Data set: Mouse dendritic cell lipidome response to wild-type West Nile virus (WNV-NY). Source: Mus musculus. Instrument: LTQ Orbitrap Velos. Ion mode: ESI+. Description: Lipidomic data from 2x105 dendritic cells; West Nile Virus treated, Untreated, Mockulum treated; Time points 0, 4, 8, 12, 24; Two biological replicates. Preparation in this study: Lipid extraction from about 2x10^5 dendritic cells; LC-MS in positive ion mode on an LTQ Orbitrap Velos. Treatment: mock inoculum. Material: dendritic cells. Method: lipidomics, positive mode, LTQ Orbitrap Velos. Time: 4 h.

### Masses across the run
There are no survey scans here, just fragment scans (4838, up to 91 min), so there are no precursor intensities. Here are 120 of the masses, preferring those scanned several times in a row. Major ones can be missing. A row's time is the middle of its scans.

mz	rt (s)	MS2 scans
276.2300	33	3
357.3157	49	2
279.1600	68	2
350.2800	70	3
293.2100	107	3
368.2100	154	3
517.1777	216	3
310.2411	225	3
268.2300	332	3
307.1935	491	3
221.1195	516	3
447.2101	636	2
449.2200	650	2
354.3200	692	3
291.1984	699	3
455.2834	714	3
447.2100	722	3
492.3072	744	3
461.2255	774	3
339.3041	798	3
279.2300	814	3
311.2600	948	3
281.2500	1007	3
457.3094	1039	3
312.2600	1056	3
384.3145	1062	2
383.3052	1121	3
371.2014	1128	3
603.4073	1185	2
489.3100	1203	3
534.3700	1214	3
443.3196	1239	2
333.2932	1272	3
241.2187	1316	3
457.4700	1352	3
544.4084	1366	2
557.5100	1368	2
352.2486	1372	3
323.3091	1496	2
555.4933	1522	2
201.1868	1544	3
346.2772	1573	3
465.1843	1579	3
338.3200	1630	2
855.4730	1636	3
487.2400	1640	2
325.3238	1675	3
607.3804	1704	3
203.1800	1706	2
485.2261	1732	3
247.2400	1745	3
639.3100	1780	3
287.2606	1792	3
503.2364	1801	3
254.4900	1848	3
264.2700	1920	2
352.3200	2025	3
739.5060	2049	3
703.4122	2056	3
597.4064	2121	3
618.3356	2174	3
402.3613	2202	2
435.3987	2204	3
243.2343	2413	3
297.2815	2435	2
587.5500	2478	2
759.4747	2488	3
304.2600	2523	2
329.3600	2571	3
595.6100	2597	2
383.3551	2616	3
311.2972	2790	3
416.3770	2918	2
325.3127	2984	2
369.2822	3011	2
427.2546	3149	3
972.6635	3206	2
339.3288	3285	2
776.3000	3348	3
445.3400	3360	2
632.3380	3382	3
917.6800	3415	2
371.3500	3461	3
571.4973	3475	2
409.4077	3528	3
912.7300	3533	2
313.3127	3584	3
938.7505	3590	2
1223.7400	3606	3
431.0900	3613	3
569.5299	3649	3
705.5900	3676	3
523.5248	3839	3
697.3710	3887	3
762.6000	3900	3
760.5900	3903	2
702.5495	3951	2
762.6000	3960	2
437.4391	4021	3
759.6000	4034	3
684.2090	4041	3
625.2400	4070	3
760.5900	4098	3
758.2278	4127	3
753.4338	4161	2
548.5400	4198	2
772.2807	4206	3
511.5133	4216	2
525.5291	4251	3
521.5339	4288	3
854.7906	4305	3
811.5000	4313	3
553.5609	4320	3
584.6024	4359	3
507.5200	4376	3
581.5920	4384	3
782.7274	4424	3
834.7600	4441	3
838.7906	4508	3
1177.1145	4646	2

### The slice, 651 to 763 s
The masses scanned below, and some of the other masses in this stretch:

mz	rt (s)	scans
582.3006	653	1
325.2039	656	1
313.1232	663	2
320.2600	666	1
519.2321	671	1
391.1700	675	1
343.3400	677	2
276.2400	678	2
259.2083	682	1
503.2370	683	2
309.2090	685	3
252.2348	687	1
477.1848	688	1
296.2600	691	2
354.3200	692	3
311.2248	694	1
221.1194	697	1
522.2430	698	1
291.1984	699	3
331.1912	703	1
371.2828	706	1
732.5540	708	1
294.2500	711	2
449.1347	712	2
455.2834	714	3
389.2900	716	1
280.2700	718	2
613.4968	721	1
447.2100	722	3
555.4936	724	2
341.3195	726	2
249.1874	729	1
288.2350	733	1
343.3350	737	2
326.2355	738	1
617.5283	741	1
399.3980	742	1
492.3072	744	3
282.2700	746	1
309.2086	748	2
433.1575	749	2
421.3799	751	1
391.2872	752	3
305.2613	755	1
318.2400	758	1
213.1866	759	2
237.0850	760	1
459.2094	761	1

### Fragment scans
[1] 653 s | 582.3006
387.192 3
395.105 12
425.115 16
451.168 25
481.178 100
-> Formula: undetermined. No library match.

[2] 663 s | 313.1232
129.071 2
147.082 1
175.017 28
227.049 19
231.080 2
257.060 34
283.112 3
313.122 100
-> Losses from the precursor: C4H8 to 257.060. Formula candidates: C15H22O5P+, score 0.42; C16H22ClO4+, score 0.10. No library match.

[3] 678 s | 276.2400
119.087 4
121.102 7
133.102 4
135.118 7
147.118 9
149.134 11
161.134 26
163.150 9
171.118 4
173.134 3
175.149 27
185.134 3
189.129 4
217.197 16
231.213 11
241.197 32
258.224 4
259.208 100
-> Formula: undetermined. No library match.

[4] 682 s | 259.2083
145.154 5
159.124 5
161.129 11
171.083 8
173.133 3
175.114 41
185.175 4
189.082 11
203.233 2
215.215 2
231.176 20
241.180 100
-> Ion formula probably C18H27O+. Some main peaks are unassigned, so the spectrum may be mixed.

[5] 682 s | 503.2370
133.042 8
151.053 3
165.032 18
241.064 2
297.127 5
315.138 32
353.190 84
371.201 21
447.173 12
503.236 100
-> Losses from the precursor: C4H8 to 447.173. Formula candidates: C24H41O7P2+, score 0.84. If right, neutral C24H40O7P2, [M+H]+. Under C24H41O7P2+: fragments: 447.173 C20H33O7P2+, 353.190 C19H30O4P+, 297.127 C15H22O4P+, 165.032 C5H10O4P+, 151.053 C5H12O3P+. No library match.

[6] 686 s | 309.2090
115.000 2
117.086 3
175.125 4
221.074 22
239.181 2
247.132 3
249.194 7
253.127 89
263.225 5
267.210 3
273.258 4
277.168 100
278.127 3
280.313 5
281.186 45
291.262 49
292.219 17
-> Ion formula probably C18H29O4+. This scan alone may not settle the call. Some main peaks are unassigned, so the spectrum may be mixed.

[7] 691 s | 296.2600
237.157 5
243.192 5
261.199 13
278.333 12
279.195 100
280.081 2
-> Composition C18H34NO2+; not identified further. This scan alone may not settle the call. Some main peaks are unassigned, so the spectrum may be mixed.

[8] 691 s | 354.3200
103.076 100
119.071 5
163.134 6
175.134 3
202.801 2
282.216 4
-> By mass alone: 103.076 C5H11O2+. Formula: undetermined. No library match.

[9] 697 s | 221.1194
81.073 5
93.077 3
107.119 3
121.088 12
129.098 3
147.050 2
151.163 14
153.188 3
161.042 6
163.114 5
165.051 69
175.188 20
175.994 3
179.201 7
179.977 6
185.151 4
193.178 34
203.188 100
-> Ion formula probably C13H17O3+. This ion alone may not settle the call. Some main peaks are unassigned, so the spectrum may be mixed.

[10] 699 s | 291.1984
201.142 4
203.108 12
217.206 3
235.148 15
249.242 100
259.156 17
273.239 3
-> Composition C18H27O3+; not identified further. This scan alone may not settle the call. Some main peaks are unassigned, so the spectrum may be mixed.

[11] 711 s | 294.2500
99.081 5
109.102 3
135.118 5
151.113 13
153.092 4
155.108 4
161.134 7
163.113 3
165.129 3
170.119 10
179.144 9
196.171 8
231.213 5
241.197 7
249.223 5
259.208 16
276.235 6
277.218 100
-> Formula: undetermined. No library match.

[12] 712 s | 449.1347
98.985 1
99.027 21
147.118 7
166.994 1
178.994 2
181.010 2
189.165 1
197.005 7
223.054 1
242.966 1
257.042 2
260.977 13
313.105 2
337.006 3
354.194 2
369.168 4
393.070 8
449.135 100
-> Losses from the precursor: HPO3 to 369.168. By mass alone: 147.118 C11H15+. Formula: undetermined. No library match.

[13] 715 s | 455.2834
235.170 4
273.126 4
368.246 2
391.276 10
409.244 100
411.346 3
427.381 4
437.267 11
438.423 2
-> Ion formula probably C28H39O5+. This scan alone may not settle the call. Some main peaks are unassigned, so the spectrum may be mixed.

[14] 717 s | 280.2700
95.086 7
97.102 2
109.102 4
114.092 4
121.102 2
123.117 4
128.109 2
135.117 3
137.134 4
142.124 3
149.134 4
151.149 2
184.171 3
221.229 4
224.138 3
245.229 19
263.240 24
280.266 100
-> Formula: undetermined. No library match.

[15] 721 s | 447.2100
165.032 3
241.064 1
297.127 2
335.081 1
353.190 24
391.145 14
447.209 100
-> Formula candidates: C21H37O6P2+, score 0.35. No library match.

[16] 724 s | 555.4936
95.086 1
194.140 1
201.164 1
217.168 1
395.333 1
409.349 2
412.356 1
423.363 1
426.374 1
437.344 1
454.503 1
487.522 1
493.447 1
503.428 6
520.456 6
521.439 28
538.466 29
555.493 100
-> Losses from the precursor: NH3 to 538.466, H2O + NH3 to 520.456. Formula candidates: C36H63N2O2+, score 0.91. If right, neutral C36H62N2O2, [M+H]+. Under C36H63N2O2+: assigned product ions: 538.466 C36H60NO2+, 520.456 C36H58NO+, 409.349 C29H45O+, 395.333 C28H43O+, 95.086 C7H11+. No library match.

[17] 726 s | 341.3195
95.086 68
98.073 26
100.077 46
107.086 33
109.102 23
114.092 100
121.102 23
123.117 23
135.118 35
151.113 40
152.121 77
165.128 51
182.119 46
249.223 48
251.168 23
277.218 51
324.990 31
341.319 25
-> Formula candidates: C20H41N2O2+, score 0.55. If right, neutral C20H40N2O2, [M+H]+. Under C20H41N2O2+: peaks explained: 249.223 C17H29O+, 182.119 C10H16NO2+, 165.128 C11H17O+, 151.113 C10H15O+, 135.118 C10H15+, 123.117 C9H15+, 121.102 C9H13+, 114.092 C6H12NO+, 109.102 C8H13+, 107.086 C8H11+, 100.077 C5H10NO+, 95.086 C7H11+. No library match.

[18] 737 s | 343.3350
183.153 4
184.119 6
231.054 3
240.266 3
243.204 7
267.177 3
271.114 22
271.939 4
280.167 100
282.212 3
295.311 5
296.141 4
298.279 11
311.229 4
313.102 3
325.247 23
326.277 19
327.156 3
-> Ion formula probably C20H43N2O2+. Some main peaks are unassigned, so the spectrum may be mixed.

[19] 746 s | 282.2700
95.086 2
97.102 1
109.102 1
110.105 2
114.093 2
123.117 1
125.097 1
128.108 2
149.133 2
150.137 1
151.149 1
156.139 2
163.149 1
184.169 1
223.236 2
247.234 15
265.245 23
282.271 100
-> Formula: undetermined. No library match.

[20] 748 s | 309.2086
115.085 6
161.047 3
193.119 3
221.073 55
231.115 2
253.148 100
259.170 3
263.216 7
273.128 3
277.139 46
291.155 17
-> Composition C18H29O4+; not identified further. This scan alone may not settle the call. Some main peaks are unassigned, so the spectrum may be mixed.

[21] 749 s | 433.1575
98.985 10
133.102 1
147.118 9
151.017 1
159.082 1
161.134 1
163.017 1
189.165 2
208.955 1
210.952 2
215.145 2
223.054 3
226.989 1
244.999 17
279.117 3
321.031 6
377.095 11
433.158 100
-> Losses from the precursor: C4H8 to 377.095. By mass alone: 161.134 C12H17+, 147.118 C11H15+. Formula candidates: C24H27NaO4P+, score 0.16. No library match.

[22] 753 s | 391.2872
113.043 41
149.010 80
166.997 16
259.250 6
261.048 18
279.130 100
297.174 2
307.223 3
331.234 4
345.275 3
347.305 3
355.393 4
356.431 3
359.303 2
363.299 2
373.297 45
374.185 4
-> Composition C24H39O4+; not identified further. This scan alone may not settle the call. Some main peaks are unassigned, so the spectrum may be mixed.

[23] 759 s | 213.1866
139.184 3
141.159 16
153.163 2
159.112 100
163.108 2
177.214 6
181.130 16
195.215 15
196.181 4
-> Composition C13H25O2+; not identified further. This scan alone may not settle the call. Some main peaks are unassigned, so the spectrum may be mixed.

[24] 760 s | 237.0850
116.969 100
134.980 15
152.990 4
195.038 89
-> Probably not a sample metabolite as such: calcium adduct ion, CaC8H21O3S+. Estimated probability 0.93.

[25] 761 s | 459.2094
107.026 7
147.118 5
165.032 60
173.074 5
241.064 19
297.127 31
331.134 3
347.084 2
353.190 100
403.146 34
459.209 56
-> Losses from the precursor: C4H8 to 403.146. Formula candidates: C22H37O6P2+, score 0.34. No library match.

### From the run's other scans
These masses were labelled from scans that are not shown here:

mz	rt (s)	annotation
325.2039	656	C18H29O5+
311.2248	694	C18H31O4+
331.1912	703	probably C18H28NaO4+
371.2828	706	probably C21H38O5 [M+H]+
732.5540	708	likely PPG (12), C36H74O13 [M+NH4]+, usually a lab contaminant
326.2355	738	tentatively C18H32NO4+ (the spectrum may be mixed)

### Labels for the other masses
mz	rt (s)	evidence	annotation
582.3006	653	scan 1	not assigned
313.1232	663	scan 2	not assigned
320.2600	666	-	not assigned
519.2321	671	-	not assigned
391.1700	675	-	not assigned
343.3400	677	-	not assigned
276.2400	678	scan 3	not assigned
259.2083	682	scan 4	tentatively C18H27O+ (the spectrum may be mixed)
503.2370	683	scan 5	not assigned
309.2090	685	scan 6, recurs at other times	tentatively C18H29O4+ (the spectrum may be mixed) (perhaps background, or a peak's tail)
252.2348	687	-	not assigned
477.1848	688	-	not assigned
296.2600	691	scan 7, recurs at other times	probably C18H34NO2+ (the spectrum may be mixed) (perhaps background, or a peak's tail)
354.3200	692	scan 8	not assigned
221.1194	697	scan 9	tentatively C13H17O3+ (the spectrum may be mixed)
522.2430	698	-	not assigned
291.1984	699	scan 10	probably C18H27O3+ (the spectrum may be mixed)
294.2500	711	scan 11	not assigned
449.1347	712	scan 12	not assigned
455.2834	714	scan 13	tentatively C28H39O5+ (the spectrum may be mixed)
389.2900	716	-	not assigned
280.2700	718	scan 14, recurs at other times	not assigned (perhaps background, or a peak's tail)
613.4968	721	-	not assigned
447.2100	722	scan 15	not assigned
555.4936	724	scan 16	not assigned
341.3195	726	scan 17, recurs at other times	not assigned (perhaps background, or a peak's tail)
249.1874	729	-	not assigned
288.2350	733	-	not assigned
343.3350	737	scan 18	tentatively C20H43N2O2+ (the spectrum may be mixed)
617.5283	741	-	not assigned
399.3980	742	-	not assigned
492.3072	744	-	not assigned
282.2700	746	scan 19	not assigned
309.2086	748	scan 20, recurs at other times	probably C18H29O4+ (the spectrum may be mixed) (perhaps background, or a peak's tail)
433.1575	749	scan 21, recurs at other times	not assigned (perhaps background, or a peak's tail)
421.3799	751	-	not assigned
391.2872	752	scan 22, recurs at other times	probably C24H39O4+ (the spectrum may be mixed) (perhaps background, or a peak's tail)
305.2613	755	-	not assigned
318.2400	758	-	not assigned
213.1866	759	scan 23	probably C13H25O2+ (the spectrum may be mixed)
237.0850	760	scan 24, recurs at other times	probably a calcium adduct ion (perhaps background, or a peak's tail)
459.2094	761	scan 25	not assigned